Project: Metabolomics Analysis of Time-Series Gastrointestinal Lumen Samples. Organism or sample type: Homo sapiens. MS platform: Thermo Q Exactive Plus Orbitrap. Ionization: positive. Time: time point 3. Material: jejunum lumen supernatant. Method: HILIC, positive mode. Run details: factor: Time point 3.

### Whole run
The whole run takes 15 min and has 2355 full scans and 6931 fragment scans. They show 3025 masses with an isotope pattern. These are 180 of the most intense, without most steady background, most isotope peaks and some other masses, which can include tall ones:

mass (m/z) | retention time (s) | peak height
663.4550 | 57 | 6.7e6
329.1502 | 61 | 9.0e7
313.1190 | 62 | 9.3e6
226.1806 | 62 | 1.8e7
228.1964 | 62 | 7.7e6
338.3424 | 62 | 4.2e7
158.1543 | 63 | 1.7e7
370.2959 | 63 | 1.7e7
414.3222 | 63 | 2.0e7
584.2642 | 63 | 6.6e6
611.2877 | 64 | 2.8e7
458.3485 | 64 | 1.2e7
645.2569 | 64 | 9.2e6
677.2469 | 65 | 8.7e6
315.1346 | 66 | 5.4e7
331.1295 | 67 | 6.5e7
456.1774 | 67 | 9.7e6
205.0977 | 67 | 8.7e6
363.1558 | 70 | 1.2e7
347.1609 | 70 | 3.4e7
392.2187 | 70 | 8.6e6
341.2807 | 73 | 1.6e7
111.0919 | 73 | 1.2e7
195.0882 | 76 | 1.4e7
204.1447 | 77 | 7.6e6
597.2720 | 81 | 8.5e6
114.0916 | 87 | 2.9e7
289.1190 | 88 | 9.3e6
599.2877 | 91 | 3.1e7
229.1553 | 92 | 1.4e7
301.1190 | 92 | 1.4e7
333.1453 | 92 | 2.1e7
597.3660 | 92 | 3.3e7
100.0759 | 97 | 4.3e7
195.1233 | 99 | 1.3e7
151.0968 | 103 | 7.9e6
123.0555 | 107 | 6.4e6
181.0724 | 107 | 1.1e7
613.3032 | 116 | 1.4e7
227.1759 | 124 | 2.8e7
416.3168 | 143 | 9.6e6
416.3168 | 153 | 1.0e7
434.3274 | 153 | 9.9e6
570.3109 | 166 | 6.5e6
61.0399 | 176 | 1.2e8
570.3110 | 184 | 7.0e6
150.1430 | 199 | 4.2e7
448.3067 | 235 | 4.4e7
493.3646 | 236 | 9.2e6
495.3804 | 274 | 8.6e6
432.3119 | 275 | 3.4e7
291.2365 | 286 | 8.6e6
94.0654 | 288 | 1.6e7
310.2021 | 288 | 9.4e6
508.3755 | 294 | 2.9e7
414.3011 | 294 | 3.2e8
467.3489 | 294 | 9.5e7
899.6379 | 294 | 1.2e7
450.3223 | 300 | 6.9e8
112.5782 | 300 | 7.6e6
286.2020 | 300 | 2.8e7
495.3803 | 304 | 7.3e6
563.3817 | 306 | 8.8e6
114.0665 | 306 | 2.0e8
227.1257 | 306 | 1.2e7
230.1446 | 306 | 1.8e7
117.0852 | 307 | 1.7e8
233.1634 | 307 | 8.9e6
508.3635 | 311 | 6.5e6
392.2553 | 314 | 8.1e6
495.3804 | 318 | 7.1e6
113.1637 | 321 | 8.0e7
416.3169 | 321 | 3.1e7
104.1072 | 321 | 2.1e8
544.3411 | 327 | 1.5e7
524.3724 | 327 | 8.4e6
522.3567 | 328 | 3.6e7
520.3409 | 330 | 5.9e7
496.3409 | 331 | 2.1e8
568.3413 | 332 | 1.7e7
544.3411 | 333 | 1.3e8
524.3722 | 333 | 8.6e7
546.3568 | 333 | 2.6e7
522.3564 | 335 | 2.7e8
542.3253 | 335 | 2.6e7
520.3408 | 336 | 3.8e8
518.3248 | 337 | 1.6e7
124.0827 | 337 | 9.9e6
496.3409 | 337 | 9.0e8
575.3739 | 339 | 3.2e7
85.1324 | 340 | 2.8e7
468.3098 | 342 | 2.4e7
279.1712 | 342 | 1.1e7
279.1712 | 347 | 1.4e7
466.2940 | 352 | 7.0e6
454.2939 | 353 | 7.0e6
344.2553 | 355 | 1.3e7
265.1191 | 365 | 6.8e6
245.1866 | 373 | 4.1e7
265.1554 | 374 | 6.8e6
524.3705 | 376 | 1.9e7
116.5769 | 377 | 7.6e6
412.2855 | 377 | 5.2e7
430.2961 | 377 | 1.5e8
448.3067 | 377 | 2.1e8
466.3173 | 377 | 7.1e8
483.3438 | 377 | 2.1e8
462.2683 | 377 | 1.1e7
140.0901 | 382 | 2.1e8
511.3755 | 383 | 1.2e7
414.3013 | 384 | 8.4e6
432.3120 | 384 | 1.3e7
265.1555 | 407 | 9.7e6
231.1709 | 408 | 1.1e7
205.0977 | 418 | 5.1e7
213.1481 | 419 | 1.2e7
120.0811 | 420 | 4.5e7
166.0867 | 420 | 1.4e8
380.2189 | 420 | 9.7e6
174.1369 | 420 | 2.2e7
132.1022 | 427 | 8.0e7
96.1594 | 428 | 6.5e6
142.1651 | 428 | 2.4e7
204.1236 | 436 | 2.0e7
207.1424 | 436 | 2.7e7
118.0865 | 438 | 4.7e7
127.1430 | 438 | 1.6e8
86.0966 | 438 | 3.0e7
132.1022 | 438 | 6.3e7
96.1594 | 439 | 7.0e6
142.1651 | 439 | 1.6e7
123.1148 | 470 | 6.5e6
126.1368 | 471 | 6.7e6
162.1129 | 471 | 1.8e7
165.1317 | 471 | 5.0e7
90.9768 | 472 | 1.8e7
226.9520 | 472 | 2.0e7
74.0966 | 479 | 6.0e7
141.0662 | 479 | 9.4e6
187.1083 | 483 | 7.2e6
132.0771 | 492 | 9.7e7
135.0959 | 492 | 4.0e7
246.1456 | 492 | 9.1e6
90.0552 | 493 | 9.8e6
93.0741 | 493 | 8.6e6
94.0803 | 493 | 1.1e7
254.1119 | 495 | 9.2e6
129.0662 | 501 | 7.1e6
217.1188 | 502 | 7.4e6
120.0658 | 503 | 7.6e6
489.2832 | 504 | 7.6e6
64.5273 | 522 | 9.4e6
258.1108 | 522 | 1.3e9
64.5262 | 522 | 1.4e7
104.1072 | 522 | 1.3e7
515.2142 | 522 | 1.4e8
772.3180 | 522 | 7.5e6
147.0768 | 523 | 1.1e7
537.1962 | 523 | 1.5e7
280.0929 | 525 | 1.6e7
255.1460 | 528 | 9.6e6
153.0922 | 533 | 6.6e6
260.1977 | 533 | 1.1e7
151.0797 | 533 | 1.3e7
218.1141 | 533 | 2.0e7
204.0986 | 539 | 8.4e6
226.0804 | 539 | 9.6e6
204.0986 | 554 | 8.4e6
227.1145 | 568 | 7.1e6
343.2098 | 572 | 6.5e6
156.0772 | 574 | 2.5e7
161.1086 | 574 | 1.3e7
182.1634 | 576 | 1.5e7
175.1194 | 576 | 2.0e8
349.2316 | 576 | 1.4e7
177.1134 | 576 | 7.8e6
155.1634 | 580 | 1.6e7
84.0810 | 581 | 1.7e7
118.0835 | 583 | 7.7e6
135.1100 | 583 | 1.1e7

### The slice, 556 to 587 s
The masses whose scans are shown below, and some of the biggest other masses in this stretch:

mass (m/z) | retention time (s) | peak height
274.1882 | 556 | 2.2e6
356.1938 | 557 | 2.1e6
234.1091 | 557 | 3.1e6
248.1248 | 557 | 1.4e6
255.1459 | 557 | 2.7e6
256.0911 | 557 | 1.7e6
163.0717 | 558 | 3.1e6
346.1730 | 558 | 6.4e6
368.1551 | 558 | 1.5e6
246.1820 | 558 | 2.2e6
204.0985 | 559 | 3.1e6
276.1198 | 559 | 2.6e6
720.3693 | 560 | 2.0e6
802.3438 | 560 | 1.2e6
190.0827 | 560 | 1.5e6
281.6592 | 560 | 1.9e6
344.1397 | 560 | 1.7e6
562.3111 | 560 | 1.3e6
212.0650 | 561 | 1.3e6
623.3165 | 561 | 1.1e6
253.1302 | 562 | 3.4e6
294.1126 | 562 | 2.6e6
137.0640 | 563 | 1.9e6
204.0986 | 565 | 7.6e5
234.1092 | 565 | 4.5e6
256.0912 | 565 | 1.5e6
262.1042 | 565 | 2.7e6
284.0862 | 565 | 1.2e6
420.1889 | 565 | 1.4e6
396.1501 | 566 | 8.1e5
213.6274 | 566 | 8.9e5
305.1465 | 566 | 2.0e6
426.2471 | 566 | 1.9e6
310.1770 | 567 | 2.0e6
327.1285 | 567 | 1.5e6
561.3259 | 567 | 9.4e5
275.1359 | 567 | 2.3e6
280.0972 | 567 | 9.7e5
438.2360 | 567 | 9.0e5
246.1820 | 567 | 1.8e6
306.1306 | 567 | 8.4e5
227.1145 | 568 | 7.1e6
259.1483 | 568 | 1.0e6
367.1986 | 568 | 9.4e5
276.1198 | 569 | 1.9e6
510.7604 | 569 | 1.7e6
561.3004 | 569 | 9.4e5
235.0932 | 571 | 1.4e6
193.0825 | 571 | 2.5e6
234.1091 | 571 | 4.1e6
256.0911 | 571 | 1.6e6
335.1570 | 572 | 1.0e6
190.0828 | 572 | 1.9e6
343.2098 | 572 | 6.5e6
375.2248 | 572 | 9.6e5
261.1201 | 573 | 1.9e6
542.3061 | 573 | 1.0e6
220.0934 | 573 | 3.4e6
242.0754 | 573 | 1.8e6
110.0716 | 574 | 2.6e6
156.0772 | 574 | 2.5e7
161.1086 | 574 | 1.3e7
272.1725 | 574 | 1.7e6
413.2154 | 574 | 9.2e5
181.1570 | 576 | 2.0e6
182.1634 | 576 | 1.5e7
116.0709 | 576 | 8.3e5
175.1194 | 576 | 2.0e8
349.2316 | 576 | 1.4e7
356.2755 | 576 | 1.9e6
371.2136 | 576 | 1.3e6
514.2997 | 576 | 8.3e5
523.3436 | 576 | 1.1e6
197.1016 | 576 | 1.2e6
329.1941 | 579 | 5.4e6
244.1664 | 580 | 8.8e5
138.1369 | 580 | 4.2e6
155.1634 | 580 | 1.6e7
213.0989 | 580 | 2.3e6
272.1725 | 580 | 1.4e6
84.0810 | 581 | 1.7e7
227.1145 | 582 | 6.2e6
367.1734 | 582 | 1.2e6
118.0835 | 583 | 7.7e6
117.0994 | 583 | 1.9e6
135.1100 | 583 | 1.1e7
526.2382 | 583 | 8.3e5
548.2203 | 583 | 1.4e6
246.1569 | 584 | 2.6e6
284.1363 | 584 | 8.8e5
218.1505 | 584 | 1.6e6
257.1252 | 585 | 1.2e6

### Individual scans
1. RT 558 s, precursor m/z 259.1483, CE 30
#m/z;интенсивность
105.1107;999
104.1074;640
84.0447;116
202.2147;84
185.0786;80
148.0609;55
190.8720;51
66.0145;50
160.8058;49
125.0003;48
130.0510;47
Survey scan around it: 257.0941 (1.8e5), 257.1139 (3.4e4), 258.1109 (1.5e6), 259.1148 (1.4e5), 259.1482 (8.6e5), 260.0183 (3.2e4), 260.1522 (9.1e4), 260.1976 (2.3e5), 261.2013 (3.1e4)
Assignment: By mass alone: 104.1074 C5H14NO+, 84.0447 C4H6NO+. Commonly read as 104.1074 (choline), though other structures fit.

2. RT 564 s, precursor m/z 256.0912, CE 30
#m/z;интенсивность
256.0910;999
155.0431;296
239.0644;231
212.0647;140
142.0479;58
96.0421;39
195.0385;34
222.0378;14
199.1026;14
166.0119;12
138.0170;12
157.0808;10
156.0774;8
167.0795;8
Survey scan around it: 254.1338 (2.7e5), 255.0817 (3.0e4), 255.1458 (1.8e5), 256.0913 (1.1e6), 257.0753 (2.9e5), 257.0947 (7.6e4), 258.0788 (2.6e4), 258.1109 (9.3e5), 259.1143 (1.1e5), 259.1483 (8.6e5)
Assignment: Tentatively Thr-Asn, CC(O)C(N)C(=O)NC(CC(N)=O)C(=O)O or a related isomer (C8H15N3O5, [M+Na]+).
Fragment ions: 256.0910 C8H15N3NaO5+ precursor | 239.0644 C8H12N2NaO5+ | 212.0647 C6H11N3NaO4+ | 195.0385 C6H8N2NaO4+ | 166.0119 C5H5NNaO4+ | 155.0431 C4H8N2NaO3+ | 142.0479 C4H9NNaO3+ | 138.0170 C4H5NNaO3+ | 96.0421 C3H7NNaO+

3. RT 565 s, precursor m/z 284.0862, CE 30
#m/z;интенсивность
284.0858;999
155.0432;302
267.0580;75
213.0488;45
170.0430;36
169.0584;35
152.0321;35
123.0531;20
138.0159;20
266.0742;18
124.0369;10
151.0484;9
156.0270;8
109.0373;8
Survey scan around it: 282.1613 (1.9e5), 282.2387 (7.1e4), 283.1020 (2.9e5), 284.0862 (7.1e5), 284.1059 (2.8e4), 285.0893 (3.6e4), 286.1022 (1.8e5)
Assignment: C9H15N3NaO6+; most likely C9H15N3O6 as [M+Na]+. No structure assigned.
Fragment ions: 284.0858 C9H15N3NaO6+ precursor | 213.0488 C6H10N2NaO5+ | 170.0430 C5H9NNaO4+ | 169.0584 C5H10N2NaO3+ | 155.0432 C4H8N2NaO3+ | 152.0321 C5H7NNaO3+ | 138.0159 C4H5NNaO3+ | 123.0531 C4H8N2NaO+

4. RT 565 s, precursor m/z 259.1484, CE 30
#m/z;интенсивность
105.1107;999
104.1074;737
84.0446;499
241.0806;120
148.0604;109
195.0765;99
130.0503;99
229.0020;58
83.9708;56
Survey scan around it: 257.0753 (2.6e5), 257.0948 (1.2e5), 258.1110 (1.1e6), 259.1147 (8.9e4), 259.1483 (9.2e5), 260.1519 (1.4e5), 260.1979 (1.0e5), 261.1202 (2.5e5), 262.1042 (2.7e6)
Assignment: By mass alone: 104.1074 C5H14NO+, 84.0446 C4H6NO+. Commonly read as 104.1074 (choline), 84.0446 (glutamate or glutamine fragment), though other structures fit.

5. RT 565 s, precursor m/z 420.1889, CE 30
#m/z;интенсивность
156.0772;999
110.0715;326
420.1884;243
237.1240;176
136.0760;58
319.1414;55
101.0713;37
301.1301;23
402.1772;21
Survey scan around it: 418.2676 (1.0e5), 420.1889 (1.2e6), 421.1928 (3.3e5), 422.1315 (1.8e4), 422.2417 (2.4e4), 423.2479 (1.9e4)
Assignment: Tentatively CC(O)C(N)C(=O)NC(Cc1ccc(O)cc1)C(=O)NC(Cc1cnc[nH]1)C(=O)O or a related isomer (C19H25N5O6, [M+H]+). Class: Polypeptides.
Fragment ions: 420.1884 C19H26N5O6+ precursor | 319.1414 C15H19N4O4+ | 237.1240 C12H17N2O3+ | 156.0772 C6H10N3O2+ | 136.0760 C8H10NO+ | 110.0715 C5H8N3+

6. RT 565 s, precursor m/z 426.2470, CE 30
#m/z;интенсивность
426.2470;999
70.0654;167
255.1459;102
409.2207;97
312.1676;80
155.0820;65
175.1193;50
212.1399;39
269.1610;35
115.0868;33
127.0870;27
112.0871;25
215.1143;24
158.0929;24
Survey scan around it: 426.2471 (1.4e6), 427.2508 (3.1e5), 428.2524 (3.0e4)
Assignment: Best ion formula, uncertain: C18H32N7O5+.
Possible structures for C18H31N7O5 [M+H]+ (probability): 29% NCC(=O)N1CCCC1C(=O)NC(CCCN=C(N)N)C(=O)N1CCCC1C(=O)O | 5% N=C(N)NCCCC(NC(=O)C1CCCN1C(=O)CNC(=O)C1CCCN1)C(=O)O (in silico) | 3% N=C(N)NCCCC(NC(=O)C1CCCN1C(=O)C1CCCN1C(=O)CN)C(=O)O (in silico) | 63% something else
Fragment ions: 426.2470 C18H32N7O5+ precursor | 409.2207 C18H29N6O5+ | 312.1676 C13H22N5O4+ | 269.1610 C12H21N4O3+ | 255.1459 C11H19N4O3+ | 215.1143 C8H15N4O3+ | 212.1399 C10H18N3O2+ | 175.1193 C6H15N4O2+ | 158.0929 C6H12N3O2+ | 155.0820 C7H11N2O2+ | 127.0870 C6H11N2O+ | 115.0868 C5H11N2O+ | 112.0871 C5H10N3+ | 70.0654 C4H8N+

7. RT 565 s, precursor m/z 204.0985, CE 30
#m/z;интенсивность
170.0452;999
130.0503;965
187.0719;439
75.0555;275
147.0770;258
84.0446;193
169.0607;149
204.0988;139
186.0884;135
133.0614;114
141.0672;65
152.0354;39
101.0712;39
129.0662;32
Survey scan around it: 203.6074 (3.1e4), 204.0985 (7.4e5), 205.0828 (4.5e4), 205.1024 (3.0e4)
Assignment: Ion formula C7H14N3O4+; adduct and structure open. Class: Carboxylic acids and derivatives.
Fragment ions: 204.0988 C7H14N3O4+ precursor | 187.0719 C7H11N2O4+ | 186.0884 C7H12N3O3+ | 169.0607 C7H9N2O3+ | 147.0770 C5H11N2O3+ | 133.0614 C4H9N2O3+ | 130.0503 C5H8NO3+ | 84.0446 C4H6NO+ | 75.0555 C2H7N2O+

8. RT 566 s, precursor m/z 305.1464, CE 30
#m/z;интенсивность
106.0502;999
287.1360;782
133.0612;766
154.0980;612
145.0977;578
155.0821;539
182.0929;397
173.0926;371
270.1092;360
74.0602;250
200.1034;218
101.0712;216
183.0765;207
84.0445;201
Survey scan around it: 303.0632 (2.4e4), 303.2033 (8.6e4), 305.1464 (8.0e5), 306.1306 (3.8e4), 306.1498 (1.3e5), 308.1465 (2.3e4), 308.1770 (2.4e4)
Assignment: C11H21N4O6+; most likely C11H20N4O6 as [M+H]+. No structure assigned.
Possible structures for C11H20N4O6 [M+H]+ (probability): 24% Thr-Ala-Asn, CC(NC(=O)C(N)C(C)O)C(=O)NC(CC(N)=O)C(=O)O | 76% something else
Fragment ions: 287.1360 C11H19N4O5+ | 270.1092 C11H16N3O5+ | 200.1034 C8H14N3O3+ | 183.0765 C8H11N2O3+ | 182.0929 C8H12N3O2+ | 173.0926 C7H13N2O3+ | 155.0821 C7H11N2O2+ | 154.0980 C7H12N3O+ | 145.0977 C6H13N2O2+ | 133.0612 C4H9N2O3+ | 106.0502 C3H8NO3+ | 101.0712 C4H9N2O+ | 84.0445 C4H6NO+ | 74.0602 C3H8NO+

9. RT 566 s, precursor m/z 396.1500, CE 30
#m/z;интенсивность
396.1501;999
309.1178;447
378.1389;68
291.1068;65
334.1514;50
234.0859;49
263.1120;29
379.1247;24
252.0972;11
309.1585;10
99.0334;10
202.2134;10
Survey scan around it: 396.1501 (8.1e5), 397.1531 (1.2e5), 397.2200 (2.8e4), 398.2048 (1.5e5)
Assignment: Losses from the precursor: H2O to 378.1389.

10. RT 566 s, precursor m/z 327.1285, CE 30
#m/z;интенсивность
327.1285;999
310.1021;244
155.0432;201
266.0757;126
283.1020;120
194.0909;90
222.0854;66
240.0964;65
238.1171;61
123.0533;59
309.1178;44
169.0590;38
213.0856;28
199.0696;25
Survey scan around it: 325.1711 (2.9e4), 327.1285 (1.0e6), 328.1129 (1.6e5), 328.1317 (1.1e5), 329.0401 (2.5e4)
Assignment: Elutes with scan 8, and the two masses fit one molecule, C11H20N4O6, as [M+H]+ there and [M+Na]+ here. That would make the ion C11H20N4NaO6+.
Fragment ions: 327.1285 C11H20N4NaO6+ precursor | 310.1021 C11H17N3NaO6+ | 309.1178 C11H18N4NaO5+ | 283.1020 C9H16N4NaO5+ | 266.0757 C9H13N3NaO5+ | 240.0964 C8H15N3NaO4+ | 238.1171 C9H17N3NaO3+ | 222.0854 C8H13N3NaO3+ | 213.0856 C7H14N2NaO4+ | 199.0696 C6H12N2NaO4+ | 194.0909 C7H13N3NaO2+ | 169.0590 C5H10N2NaO3+ | 155.0432 C4H8N2NaO3+ | 123.0533 C4H8N2NaO+

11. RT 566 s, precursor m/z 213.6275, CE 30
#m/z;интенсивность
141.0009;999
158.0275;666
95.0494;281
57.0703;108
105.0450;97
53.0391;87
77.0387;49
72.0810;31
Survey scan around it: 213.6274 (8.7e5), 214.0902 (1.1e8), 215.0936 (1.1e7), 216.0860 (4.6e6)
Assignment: Not annotated. The spectrum may be mixed.

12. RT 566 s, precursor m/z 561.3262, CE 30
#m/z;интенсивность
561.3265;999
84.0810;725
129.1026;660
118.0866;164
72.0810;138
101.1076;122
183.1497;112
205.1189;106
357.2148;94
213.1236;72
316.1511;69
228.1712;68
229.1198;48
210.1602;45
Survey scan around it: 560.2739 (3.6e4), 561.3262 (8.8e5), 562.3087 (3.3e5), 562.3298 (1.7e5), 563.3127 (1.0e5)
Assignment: Best ion formula, uncertain: C24H45N6O9+.
Fragment ions: 561.3265 C24H45N6O9+ precursor | 357.2148 C16H29N4O5+ | 316.1511 C13H22N3O6+ | 228.1712 C11H22N3O2+ | 213.1236 C10H17N2O3+ | 210.1602 C11H20N3O+ | 205.1189 C8H17N2O4+ | 183.1497 C10H19N2O+ | 129.1026 C6H13N2O+ | 118.0866 C5H12NO2+ | 101.1076 C5H13N2+ | 84.0810 C5H10N+ | 72.0810 C4H10N+

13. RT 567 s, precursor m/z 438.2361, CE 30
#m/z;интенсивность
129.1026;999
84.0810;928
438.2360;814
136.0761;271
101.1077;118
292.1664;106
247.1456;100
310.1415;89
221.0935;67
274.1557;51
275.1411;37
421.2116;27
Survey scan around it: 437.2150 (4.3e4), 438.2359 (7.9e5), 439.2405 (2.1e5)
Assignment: C20H32N5O6+; most likely C20H31N5O6 as [M+H]+. No structure assigned.
Possible structures for C20H31N5O6 [M+H]+ (probability): 13% Lys-Tyr-Gln, NCCCCC(N)C(=O)NC(Cc1ccc(O)cc1)C(=O)NC(CCC(N)=O)C(=O)O | 9% Gln-Lys-Tyr, NCCCCC(NC(=O)C(N)CCC(N)=O)C(=O)NC(Cc1ccc(O)cc1)C(=O)O | 9% Tyr-Lys-Gln, NCCCCC(NC(=O)C(N)Cc1ccc(O)cc1)C(=O)NC(CCC(N)=O)C(=O)O | 5% CC(NC(=O)C(CCCCN)NC(=O)C(N)Cc1ccc(O)cc1)C(=O)NCC(=O)O | 64% something else
Fragment ions: 438.2360 C20H32N5O6+ precursor | 292.1664 C15H22N3O3+ | 274.1557 C15H20N3O2+ | 247.1456 C14H19N2O2+ | 221.0935 C11H13N2O3+ | 136.0761 C8H10NO+ | 129.1026 C6H13N2O+ | 101.1077 C5H13N2+ | 84.0810 C5H10N+

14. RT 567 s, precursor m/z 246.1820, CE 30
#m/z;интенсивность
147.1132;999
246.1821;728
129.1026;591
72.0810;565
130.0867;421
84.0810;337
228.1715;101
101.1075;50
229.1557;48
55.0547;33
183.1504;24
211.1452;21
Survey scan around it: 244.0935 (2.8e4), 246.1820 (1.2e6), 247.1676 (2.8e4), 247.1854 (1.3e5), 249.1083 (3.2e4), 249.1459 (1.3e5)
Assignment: Tentatively Valyllysine, CC(C)C(N)C(=O)NC(CCCCN)C(=O)O or a related isomer (C11H23N3O3, [M+H]+). Class: Carboxylic acids and derivatives.
Fragment ions: 246.1821 C11H24N3O3+ precursor | 229.1557 C11H21N2O3+ | 228.1715 C11H22N3O2+ | 147.1132 C6H15N2O2+ | 130.0867 C6H12NO2+ | 129.1026 C6H13N2O+ | 101.1075 C5H13N2+ | 84.0810 C5H10N+ | 72.0810 C4H10N+

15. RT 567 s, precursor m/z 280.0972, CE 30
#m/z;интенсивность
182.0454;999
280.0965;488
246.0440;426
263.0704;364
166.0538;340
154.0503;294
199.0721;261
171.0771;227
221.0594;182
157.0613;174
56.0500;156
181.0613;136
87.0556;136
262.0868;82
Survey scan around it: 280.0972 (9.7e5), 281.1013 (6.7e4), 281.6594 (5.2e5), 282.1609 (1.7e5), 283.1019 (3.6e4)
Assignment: C9H18N3O5S+; most likely C9H17N3O5S as [M+H]+. No structure assigned.
Possible structures for C9H17N3O5S [M+H]+ (probability): 44% CS(=O)CCC(NC(=O)C(N)CC(N)=O)C(=O)O | 56% something else
Fragment ions: 280.0965 C9H18N3O5S+ precursor | 263.0704 C9H15N2O5S+ | 262.0868 C9H16N3O4S+ | 221.0594 C7H13N2O4S+ | 199.0721 C8H11N2O4+ | 182.0454 C8H8NO4+ | 181.0613 C8H9N2O3+ | 171.0771 C7H11N2O3+ | 166.0538 C5H12NO3S+ | 157.0613 C6H9N2O3+ | 154.0503 C7H8NO3+ | 87.0556 C3H7N2O+ | 56.0500 C3H6N+

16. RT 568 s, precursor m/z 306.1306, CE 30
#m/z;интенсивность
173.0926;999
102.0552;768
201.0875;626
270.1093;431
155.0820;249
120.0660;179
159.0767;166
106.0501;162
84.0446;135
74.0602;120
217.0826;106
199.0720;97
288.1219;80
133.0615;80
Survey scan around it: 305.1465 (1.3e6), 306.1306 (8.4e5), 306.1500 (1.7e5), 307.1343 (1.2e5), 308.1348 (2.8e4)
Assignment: Likely Glu-Ala-Ser, CC(NC(=O)C(N)CCC(=O)O)C(=O)NC(CO)C(=O)O or a close isomer (C11H19N3O7, [M+H]+). Class: Polypeptides.
Fragment ions: 270.1093 C11H16N3O5+ | 217.0826 C8H13N2O5+ | 201.0875 C8H13N2O4+ | 199.0720 C8H11N2O4+ | 173.0926 C7H13N2O3+ | 159.0767 C6H11N2O3+ | 155.0820 C7H11N2O2+ | 133.0615 C4H9N2O3+ | 120.0660 C4H10NO3+ | 106.0501 C3H8NO3+ | 102.0552 C4H8NO2+ | 84.0446 C4H6NO+ | 74.0602 C3H8NO+

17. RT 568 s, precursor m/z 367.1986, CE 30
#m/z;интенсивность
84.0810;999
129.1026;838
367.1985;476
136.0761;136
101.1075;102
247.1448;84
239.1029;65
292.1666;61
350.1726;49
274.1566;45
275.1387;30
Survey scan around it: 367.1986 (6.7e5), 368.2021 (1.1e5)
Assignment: Tentatively Lys-Tyr-Gly, NCCCCC(N)C(=O)NC(Cc1ccc(O)cc1)C(=O)NCC(=O)O or a related isomer (C17H26N4O5, [M+H]+).
Fragment ions: 367.1985 C17H27N4O5+ precursor | 350.1726 C17H24N3O5+ | 292.1666 C15H22N3O3+ | 274.1566 C15H20N3O2+ | 247.1448 C14H19N2O2+ | 239.1029 C11H15N2O4+ | 136.0761 C8H10NO+ | 129.1026 C6H13N2O+ | 101.1075 C5H13N2+ | 84.0810 C5H10N+

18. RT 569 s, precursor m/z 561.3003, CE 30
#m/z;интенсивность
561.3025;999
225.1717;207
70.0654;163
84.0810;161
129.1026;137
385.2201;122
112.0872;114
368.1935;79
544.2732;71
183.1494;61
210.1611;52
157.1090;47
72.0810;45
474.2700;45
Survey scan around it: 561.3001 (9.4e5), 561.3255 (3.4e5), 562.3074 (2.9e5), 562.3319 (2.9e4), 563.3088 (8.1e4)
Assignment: Losses from the precursor: NH3 to 544.2732. Candidate ion formulas, none certain: C22H41N8O9+, score 0.52. If right, neutral C22H40N8O9, [M+H]+. If C22H41N8O9+: fragments: 544.2732 C22H38N7O9+, 368.1935 C16H26N5O5+, 225.1717 C11H21N4O+, 210.1611 C11H20N3O+, 183.1494 C10H19N2O+, 157.1090 C6H13N4O+, 129.1026 C6H13N2O+, 112.0872 C5H10N3+, 84.0810 C5H10N+, 72.0810 C4H10N+, 70.0654 C4H8N+.

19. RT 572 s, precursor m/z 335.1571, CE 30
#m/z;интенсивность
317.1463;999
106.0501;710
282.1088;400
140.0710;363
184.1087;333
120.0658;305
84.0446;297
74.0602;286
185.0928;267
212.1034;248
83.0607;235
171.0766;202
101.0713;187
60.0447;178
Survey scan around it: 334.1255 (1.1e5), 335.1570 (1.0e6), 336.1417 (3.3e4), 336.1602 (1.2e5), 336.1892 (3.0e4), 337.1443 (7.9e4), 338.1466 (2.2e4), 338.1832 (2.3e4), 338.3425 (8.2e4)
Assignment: C12H23N4O7+; most likely C12H22N4O7 as [M+H]+. No structure assigned.
Possible structures for C12H22N4O7 [M+H]+ (probability): 47% Gln-Thr-Ser, CC(O)C(NC(=O)C(N)CCC(N)=O)C(=O)NC(CO)C(=O)O | 53% something else
Fragment ions: 317.1463 C12H21N4O6+ | 282.1088 C12H16N3O5+ | 212.1034 C9H14N3O3+ | 185.0928 C8H13N2O3+ | 184.1087 C8H14N3O2+ | 171.0766 C7H11N2O3+ | 140.0710 C7H10NO2+ | 120.0658 C4H10NO3+ | 106.0501 C3H8NO3+ | 101.0713 C4H9N2O+ | 84.0446 C4H6NO+ | 83.0607 C4H7N2+ | 74.0602 C3H8NO+ | 60.0447 C2H6NO+

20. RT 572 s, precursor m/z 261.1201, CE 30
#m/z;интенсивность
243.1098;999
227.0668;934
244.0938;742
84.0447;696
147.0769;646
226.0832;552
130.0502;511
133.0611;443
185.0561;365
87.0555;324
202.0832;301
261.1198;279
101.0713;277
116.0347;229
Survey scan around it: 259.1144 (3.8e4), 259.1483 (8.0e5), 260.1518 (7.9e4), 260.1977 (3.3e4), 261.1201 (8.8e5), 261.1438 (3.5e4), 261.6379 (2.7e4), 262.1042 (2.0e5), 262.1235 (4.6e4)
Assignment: C9H17N4O5+; most likely C9H16N4O5 as [M+H]+. No structure assigned. Class: Carboxylic acids and derivatives.
Possible structures for C9H16N4O5 [M+H]+ (probability): 12% Asn-Gln, NC(=O)CCC(NC(=O)C(N)CC(N)=O)C(=O)O | 6% Glutaminyl-asparagine, NC(=O)CCC(N)C(=O)NC(CC(N)=O)C(=O)O | 82% something else
Fragment ions: 261.1198 C9H17N4O5+ precursor | 244.0938 C9H14N3O5+ | 243.1098 C9H15N4O4+ | 226.0832 C9H12N3O4+ | 202.0832 C7H12N3O4+ | 185.0561 C7H9N2O4+ | 147.0769 C5H11N2O3+ | 133.0611 C4H9N2O3+ | 130.0502 C5H8NO3+ | 116.0347 C4H6NO3+ | 101.0713 C4H9N2O+ | 87.0555 C3H7N2O+ | 84.0447 C4H6NO+

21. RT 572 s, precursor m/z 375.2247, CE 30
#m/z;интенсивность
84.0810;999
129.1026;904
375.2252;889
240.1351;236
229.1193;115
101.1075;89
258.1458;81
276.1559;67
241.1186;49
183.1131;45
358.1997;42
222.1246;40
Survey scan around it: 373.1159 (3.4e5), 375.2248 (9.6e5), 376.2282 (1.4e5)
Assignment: C16H31N4O6+; most likely C16H30N4O6 as [M+H]+. No structure assigned.
Possible structures for C16H30N4O6 [M+H]+ (probability): 49% Lys-Glu-Val, CC(C)C(NC(=O)C(CCC(=O)O)NC(=O)C(N)CCCCN)C(=O)O | 4% Glu-Lys-Val, CC(C)C(NC(=O)C(CCCCN)NC(=O)C(N)CCC(=O)O)C(=O)O | 47% something else
Fragment ions: 375.2252 C16H31N4O6+ precursor | 276.1559 C11H22N3O5+ | 258.1458 C11H20N3O4+ | 241.1186 C11H17N2O4+ | 240.1351 C11H18N3O3+ | 229.1193 C10H17N2O4+ | 183.1131 C9H15N2O2+ | 129.1026 C6H13N2O+ | 101.1075 C5H13N2+ | 84.0810 C5H10N+

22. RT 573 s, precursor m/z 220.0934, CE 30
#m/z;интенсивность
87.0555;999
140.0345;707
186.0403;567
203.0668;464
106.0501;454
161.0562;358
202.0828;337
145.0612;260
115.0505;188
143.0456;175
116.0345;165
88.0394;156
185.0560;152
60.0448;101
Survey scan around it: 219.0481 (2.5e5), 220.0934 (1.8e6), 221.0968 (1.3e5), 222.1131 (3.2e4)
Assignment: Tentatively Asparaginyl-Serine, NC(=O)CC(N)C(=O)NC(CO)C(=O)O or a related isomer (C7H13N3O5, [M+H]+). Class: Carboxylic acids and derivatives.
Fragment ions: 203.0668 C7H11N2O5+ | 202.0828 C7H12N3O4+ | 185.0560 C7H9N2O4+ | 161.0562 C5H9N2O4+ | 145.0612 C5H9N2O3+ | 143.0456 C5H7N2O3+ | 140.0345 C6H6NO3+ | 116.0345 C4H6NO3+ | 115.0505 C4H7N2O2+ | 106.0501 C3H8NO3+ | 88.0394 C3H6NO2+ | 87.0555 C3H7N2O+ | 60.0448 C2H6NO+

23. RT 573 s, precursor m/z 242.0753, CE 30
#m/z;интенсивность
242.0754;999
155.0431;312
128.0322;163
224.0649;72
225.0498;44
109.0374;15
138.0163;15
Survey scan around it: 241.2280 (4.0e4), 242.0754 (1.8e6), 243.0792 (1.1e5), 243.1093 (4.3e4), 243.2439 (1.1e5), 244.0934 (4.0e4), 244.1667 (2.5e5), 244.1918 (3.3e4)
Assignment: Comes out with scan 22, and the two masses fit one molecule, C7H13N3O5, as [M+H]+ there and [M+Na]+ here. The ion is then C7H13N3NaO5+.
Possible structures for C7H13N3O5 [M+Na]+ (probability): 45% Asparaginyl-Serine, NC(=O)CC(N)C(=O)NC(CO)C(=O)O | 55% something else
Fragment ions: 242.0754 C7H13N3NaO5+ precursor | 224.0649 C7H11N3NaO4+ | 155.0431 C4H8N2NaO3+ | 138.0163 C4H5NNaO3+ | 128.0322 C3H7NNaO3+ | 109.0374 C3H6N2NaO+

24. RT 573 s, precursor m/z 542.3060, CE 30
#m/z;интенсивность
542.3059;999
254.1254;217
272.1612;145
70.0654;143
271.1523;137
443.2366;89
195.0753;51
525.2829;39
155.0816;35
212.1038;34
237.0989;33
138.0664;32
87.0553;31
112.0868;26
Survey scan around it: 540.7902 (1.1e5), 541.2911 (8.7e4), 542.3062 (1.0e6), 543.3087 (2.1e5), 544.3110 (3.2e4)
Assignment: Best formula C22H39N9O7 as [M+H]+; not identified further.
Fragment ions: 542.3059 C22H40N9O7+ precursor | 443.2366 C17H31N8O6+ | 272.1612 C12H22N3O4+ | 271.1523 C10H19N6O3+ | 254.1254 C10H16N5O3+ | 237.0989 C10H13N4O3+ | 212.1038 C9H14N3O3+ | 195.0753 C7H9N5O2+• | 155.0816 C7H11N2O2+ | 138.0664 C6H8N3O+ | 112.0868 C5H10N3+ | 87.0553 C3H7N2O+ | 70.0654 C4H8N+

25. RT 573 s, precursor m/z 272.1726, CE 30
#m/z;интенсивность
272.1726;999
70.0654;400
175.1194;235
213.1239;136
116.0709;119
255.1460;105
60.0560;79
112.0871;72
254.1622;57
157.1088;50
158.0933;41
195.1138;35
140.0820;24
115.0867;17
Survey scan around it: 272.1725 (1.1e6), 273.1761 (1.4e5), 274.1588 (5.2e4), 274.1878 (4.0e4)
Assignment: Ion formula C11H22N5O3+; adduct and structure open. Class: Carboxylic acids and derivatives.
Fragment ions: 272.1726 C11H22N5O3+ precursor | 255.1460 C11H19N4O3+ | 254.1622 C11H20N5O2+ | 213.1239 C10H17N2O3+ | 195.1138 C10H15N2O2+ | 175.1194 C6H15N4O2+ | 158.0933 C6H12N3O2+ | 157.1088 C6H13N4O+ | 140.0820 C6H10N3O+ | 116.0709 C5H10NO2+ | 115.0867 C5H11N2O+ | 112.0871 C5H10N3+ | 70.0654 C4H8N+

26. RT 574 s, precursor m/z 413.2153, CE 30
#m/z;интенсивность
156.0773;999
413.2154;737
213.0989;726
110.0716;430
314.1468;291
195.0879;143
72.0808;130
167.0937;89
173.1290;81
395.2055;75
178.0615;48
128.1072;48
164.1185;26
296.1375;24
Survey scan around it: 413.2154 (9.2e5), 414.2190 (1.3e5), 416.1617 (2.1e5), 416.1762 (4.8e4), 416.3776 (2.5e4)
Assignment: C17H29N6O6+; most likely C17H28N6O6 as [M+H]+. No structure assigned. Class: Polypeptides.
Possible structures for C17H28N6O6 [M+H]+ (probability): 24% CC(C)C(N)C(=O)NC(C(=O)NCC(=O)NC(Cc1cnc[nH]1)C(=O)O)C(C)O (in silico) | 76% something else
Fragment ions: 413.2154 C17H29N6O6+ precursor | 395.2055 C17H27N6O5+ | 314.1468 C12H20N5O5+ | 213.0989 C8H13N4O3+ | 195.0879 C8H11N4O2+ | 178.0615 C8H8N3O2+ | 173.1290 C8H17N2O2+ | 167.0937 C7H11N4O+ | 156.0773 C6H10N3O2+ | 128.1072 C7H14NO+ | 110.0716 C5H8N3+ | 72.0808 C4H10N+

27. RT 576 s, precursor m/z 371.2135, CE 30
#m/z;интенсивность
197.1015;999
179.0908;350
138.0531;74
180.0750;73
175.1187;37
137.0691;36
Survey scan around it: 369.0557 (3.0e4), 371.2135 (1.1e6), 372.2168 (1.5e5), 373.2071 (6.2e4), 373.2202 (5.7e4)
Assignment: Ion formula C12H28N8NaO4+; adduct and structure open. Class: Carboxylic acids and derivatives.
Fragment ions: 197.1015 C6H14N4NaO2+ | 180.0750 C6H11N3NaO2+ | 179.0908 C6H12N4NaO+

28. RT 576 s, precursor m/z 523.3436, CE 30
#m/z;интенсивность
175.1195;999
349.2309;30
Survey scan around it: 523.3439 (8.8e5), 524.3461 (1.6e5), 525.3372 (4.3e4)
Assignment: Candidate ion formulas, none certain: C27H48N4O4P+, score 0.23.

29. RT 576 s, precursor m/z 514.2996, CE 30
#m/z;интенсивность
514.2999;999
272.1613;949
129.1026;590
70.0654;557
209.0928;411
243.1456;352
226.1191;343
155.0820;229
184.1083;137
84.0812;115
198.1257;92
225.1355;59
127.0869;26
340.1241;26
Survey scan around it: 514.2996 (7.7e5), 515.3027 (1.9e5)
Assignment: Best ion formula, uncertain: C22H40N7O7+.
Fragment ions: 514.2999 C22H40N7O7+ precursor | 272.1613 C12H22N3O4+ | 243.1456 C10H19N4O3+ | 226.1191 C10H16N3O3+ | 225.1355 C10H17N4O2+ | 209.0928 C10H13N2O3+ | 184.1083 C8H14N3O2+ | 155.0820 C7H11N2O2+ | 129.1026 C6H13N2O+ | 84.0812 C5H10N+ | 70.0654 C4H8N+

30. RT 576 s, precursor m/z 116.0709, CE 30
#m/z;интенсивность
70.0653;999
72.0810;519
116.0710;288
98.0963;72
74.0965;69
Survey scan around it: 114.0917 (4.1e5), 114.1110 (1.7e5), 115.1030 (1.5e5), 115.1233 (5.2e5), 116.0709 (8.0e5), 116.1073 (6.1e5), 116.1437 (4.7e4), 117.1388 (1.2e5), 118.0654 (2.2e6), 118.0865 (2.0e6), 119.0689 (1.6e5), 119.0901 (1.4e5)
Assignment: Ion formula C5H10NO2+; adduct and structure open. Class: Carboxylic acids and derivatives. Possibly formed in the source.
Fragment ions: 116.0710 C5H10NO2+ precursor | 72.0810 C4H10N+ | 70.0653 C4H8N+

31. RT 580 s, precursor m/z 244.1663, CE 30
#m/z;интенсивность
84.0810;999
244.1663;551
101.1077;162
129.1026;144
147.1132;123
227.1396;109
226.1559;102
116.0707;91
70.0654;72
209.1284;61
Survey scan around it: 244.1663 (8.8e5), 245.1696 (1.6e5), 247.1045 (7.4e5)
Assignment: Level 3: C11H21N3O3 | [M+H]+ | Lysylproline or isomer | NCCCCC(N)C(=O)N1CCCC1C(=O)O. Class: Carboxylic acids and derivatives.
Fragment ions: 244.1663 C11H22N3O3+ precursor | 227.1396 C11H19N2O3+ | 226.1559 C11H20N3O2+ | 209.1284 C11H17N2O2+ | 147.1132 C6H15N2O2+ | 129.1026 C6H13N2O+ | 116.0707 C5H10NO2+ | 101.1077 C5H13N2+ | 84.0810 C5H10N+ | 70.0654 C4H8N+

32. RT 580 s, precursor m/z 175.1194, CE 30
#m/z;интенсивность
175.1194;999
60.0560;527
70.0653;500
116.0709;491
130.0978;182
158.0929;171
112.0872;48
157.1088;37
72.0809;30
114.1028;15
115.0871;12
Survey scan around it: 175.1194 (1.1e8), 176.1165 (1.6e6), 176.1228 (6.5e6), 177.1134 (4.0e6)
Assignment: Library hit: Arginine; C6H14N4O2; [M+H]+; N=C(N)NCCCC(N)C(=O)O. Compound class: Organic acids and derivatives / Carboxylic acids and derivatives.
Fragment ions: 175.1194 C6H15N4O2+ precursor | 158.0929 C6H12N3O2+ | 157.1088 C6H13N4O+ | 130.0978 C5H12N3O+ | 116.0709 C5H10NO2+ (*CCCC(N)C(=O)O) | 115.0871 C5H11N2O+ | 114.1028 C5H12N3+ | 112.0872 C5H10N3+ | 72.0809 C4H10N+ | 70.0653 C4H8N+

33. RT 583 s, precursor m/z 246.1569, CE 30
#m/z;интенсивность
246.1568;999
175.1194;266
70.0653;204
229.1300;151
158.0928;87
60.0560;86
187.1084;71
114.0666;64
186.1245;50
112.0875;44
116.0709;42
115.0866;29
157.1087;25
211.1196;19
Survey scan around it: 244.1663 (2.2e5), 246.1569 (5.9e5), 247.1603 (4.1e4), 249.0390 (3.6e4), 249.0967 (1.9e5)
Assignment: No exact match. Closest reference: 2-(2-amino-5-carbamimidamidopentanamido)-3-methylpentanoic acid, CCC(C)C(NC(=O)C(N)CCCN=C(N)N)C(=O)O ([M+H]+ 288.2030), shifted by -42.0470 (-C3H6). Ion C9H20N5O3+, neutral C9H19N5O3.
Fragment ions: 246.1568 C9H20N5O3+ precursor | 229.1300 C9H17N4O3+ | 211.1196 C9H15N4O2+ | 187.1084 C8H15N2O3+ | 186.1245 C8H16N3O2+ | 175.1194 C6H15N4O2+ | 158.0928 C6H12N3O2+ | 157.1087 C6H13N4O+ | 116.0709 C5H10NO2+ | 115.0866 C5H11N2O+ | 114.0666 C4H8N3O+ | 112.0875 C5H10N3+ | 70.0653 C4H8N+

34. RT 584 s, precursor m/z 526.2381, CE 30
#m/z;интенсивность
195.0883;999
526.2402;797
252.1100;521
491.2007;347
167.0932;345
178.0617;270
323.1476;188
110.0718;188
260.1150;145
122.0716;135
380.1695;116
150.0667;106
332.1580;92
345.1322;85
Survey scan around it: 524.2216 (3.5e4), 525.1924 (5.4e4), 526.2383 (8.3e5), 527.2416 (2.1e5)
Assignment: Losses from the precursor: H2O + NH3 to 491.2007. By mass alone: 167.0932 C7H11N4O+, 122.0716 C6H8N3+, 110.0718 C5H8N3+. Commonly read as 110.0718 (histidine immonium), though other structures fit.

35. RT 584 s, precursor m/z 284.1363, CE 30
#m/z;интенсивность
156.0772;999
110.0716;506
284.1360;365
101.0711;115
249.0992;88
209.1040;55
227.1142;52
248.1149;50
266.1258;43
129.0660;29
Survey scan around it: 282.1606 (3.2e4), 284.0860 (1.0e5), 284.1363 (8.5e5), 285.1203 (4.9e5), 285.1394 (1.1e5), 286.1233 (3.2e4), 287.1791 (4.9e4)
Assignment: C11H18N5O4+; most likely C11H17N5O4 as [M+H]+. No structure assigned. Class: Carboxylic acids and derivatives.
Possible structures for C11H17N5O4 [M+H]+ (probability): 10% Histidylglutamine, NC(=O)CCC(NC(=O)C(N)Cc1c[nH]cn1)C(=O)O | 4% glutaminylhistidine, NC(=O)CCC(N)C(=O)NC(Cc1cnc[nH]1)C(=O)O | 86% something else
Fragment ions: 284.1360 C11H18N5O4+ precursor | 266.1258 C11H16N5O3+ | 249.0992 C11H13N4O3+ | 248.1149 C11H14N5O2+ | 227.1142 C9H15N4O3+ | 209.1040 C9H13N4O2+ | 156.0772 C6H10N3O2+ | 110.0716 C5H8N3+ | 101.0711 C4H9N2O+

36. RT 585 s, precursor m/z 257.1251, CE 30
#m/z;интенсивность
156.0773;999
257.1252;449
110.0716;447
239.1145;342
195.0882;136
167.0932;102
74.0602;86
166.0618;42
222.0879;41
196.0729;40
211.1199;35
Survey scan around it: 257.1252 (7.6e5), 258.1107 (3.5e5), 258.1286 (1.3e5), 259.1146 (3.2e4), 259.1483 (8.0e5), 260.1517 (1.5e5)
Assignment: Tentatively Thr-His, CC(O)C(N)C(=O)NC(Cc1cnc[nH]1)C(=O)O or a related isomer (C10H16N4O4, [M+H]+). Class: Carboxylic acids and derivatives.
Fragment ions: 257.1252 C10H17N4O4+ precursor | 239.1145 C10H15N4O3+ | 222.0879 C10H12N3O3+ | 195.0882 C8H11N4O2+ | 167.0932 C7H11N4O+ | 166.0618 C7H8N3O2+ | 156.0773 C6H10N3O2+ | 110.0716 C5H8N3+ | 74.0602 C3H8NO+

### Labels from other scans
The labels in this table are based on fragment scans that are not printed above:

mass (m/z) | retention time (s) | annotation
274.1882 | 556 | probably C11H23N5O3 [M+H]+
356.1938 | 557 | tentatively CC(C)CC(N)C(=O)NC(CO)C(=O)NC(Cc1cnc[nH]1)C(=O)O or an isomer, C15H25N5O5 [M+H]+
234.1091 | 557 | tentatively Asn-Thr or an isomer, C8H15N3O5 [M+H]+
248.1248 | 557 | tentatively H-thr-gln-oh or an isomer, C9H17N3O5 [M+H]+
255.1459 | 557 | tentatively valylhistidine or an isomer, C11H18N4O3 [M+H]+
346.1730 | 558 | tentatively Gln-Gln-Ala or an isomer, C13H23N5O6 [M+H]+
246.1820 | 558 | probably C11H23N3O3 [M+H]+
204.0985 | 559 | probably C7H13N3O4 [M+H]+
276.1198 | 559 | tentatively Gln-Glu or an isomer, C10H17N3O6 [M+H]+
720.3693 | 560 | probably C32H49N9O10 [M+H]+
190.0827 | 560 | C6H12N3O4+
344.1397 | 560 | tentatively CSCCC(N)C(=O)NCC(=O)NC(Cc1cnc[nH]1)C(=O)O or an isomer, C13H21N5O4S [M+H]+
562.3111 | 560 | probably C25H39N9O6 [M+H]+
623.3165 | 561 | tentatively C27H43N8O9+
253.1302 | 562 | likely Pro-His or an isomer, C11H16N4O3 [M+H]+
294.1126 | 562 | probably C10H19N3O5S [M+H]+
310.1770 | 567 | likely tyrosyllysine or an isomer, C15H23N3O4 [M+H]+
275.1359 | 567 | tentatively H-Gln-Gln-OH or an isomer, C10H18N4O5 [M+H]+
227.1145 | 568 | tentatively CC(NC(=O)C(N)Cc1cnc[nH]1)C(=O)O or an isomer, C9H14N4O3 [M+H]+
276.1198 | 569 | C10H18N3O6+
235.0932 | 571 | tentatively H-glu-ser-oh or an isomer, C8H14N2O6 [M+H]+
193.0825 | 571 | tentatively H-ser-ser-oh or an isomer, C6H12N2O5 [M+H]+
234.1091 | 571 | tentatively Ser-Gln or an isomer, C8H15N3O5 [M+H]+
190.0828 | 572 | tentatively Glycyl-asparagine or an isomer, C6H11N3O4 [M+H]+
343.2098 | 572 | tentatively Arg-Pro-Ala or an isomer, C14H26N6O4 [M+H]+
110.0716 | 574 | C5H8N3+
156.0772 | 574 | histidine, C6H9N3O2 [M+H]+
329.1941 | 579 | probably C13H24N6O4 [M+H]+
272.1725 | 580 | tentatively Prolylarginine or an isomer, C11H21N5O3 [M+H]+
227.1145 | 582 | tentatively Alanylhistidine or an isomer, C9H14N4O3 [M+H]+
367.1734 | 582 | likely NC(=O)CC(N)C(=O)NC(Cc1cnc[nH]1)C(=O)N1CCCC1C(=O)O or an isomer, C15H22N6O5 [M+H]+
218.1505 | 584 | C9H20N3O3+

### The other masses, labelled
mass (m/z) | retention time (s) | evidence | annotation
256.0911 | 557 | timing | probably [M+Na]+ of the molecule that gives 234.1091 (tentatively Asn-Thr or an isomer)
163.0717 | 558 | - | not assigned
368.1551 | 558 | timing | probably [M+Na]+ of the molecule that gives 346.1730 (tentatively Gln-Gln-Ala or an isomer)
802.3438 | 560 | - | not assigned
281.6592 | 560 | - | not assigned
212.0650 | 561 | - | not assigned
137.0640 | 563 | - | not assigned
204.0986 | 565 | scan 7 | C7H14N3O4+
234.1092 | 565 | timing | probably [M+H]+ of the molecule that gives 256.0912 (tentatively Thr-Asn or an isomer)
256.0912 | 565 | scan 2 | tentatively Thr-Asn or an isomer, C8H15N3O5 [M+Na]+
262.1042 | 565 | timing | probably [M+H]+ of the molecule that gives 284.0862 (C9H15N3O6)
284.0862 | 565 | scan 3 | probably C9H15N3O6 [M+Na]+
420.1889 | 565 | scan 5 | tentatively CC(O)C(N)C(=O)NC(Cc1ccc(O)cc1)C(=O)NC(Cc1cnc[nH]1)C(=O)O or an isomer, C19H25N5O6 [M+H]+
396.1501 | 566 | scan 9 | not assigned
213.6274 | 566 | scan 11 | not assigned
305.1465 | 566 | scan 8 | probably C11H20N4O6 [M+H]+
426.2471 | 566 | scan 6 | tentatively C18H32N7O5+
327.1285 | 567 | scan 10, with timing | probably [M+Na]+ of the molecule that gives 305.1465 (C11H20N4O6)
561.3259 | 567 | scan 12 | tentatively C24H45N6O9+
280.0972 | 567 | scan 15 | probably C9H17N3O5S [M+H]+
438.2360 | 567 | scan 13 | probably C20H31N5O6 [M+H]+
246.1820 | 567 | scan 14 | tentatively Valyllysine or an isomer, C11H23N3O3 [M+H]+
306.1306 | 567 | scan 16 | likely Glu-Ala-Ser or an isomer, C11H19N3O7 [M+H]+
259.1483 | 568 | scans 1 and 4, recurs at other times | not assigned (perhaps background, or a peak's tail)
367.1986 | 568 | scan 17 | tentatively Lys-Tyr-Gly or an isomer, C17H26N4O5 [M+H]+
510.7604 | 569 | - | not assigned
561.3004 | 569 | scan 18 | not assigned
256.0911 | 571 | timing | probably [M+Na]+ of the molecule that gives 234.1091 (tentatively Ser-Gln or an isomer)
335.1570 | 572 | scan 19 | probably C12H22N4O7 [M+H]+
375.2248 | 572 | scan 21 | probably C16H30N4O6 [M+H]+
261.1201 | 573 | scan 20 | probably C9H16N4O5 [M+H]+
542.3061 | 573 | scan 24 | probably C22H39N9O7 [M+H]+
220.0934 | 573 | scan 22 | tentatively Asparaginyl-Serine or an isomer, C7H13N3O5 [M+H]+
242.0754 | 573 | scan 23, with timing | probably [M+Na]+ of the molecule that gives 220.0934 (tentatively Asparaginyl-Serine or an isomer)
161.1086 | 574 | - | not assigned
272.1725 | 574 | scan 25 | C11H22N5O3+
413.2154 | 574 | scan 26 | probably C17H28N6O6 [M+H]+
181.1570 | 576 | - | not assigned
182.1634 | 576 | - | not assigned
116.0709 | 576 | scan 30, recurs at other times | C5H10NO2+ (perhaps background, or a peak's tail)
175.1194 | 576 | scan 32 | putatively Arginine, C6H14N4O2 [M+H]+
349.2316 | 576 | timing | probably [2M+H]+ of the molecule that gives 175.1194 (putatively Arginine)
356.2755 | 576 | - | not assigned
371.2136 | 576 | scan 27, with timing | probably [2M+Na]+ of the molecule that gives 175.1194 (putatively Arginine)
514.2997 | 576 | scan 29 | tentatively C22H40N7O7+
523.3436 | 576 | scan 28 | not assigned
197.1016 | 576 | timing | probably [M+Na]+ of the molecule that gives 175.1194 (putatively Arginine)
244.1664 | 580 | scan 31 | tentatively Lysylproline or an isomer, C11H21N3O3 [M+H]+
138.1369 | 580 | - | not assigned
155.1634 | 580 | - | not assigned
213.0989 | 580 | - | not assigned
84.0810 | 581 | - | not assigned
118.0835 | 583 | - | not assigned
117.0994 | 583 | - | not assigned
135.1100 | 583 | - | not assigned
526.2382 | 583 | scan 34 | not assigned
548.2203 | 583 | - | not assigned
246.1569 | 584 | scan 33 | probably C9H19N5O3 [M+H]+
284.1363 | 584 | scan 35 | probably C11H17N5O4 [M+H]+
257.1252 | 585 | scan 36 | tentatively Thr-His or an isomer, C10H16N4O4 [M+H]+

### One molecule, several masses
- At 557 s, 2 masses probably come from one molecule, tentatively Asn-Thr or an isomer (C8H15N3O5): 234.1091 [M+H]+ and 256.0911 [M+Na]+.
- At 558 s, 2 masses probably come from one molecule, tentatively Gln-Gln-Ala or an isomer (C13H23N5O6): 346.1730 [M+H]+ and 368.1551 [M+Na]+.
- At 565 s, 2 masses probably come from one molecule, tentatively Thr-Asn or an isomer (C8H15N3O5): 256.0912 [M+Na]+ and 234.1092 [M+H]+.
- At 565 s, 2 masses probably come from one molecule, C9H15N3O6: 284.0862 [M+Na]+ and 262.1042 [M+H]+.
- At 566 s, 2 masses probably come from one molecule, C11H20N4O6: 305.1465 [M+H]+ and 327.1285 [M+Na]+.
- At 571 s, 2 masses probably come from one molecule, tentatively Ser-Gln or an isomer (C8H15N3O5): 234.1091 [M+H]+ and 256.0911 [M+Na]+.
- At 573 s, 2 masses probably come from one molecule, tentatively Asparaginyl-Serine or an isomer (C7H13N3O5): 220.0934 [M+H]+ and 242.0754 [M+Na]+.
- At 576 s, 4 masses probably come from one molecule, putatively Arginine (C6H14N4O2): 175.1194 [M+H]+, 197.1016 [M+Na]+, 349.2316 [2M+H]+ and 371.2136 [2M+Na]+.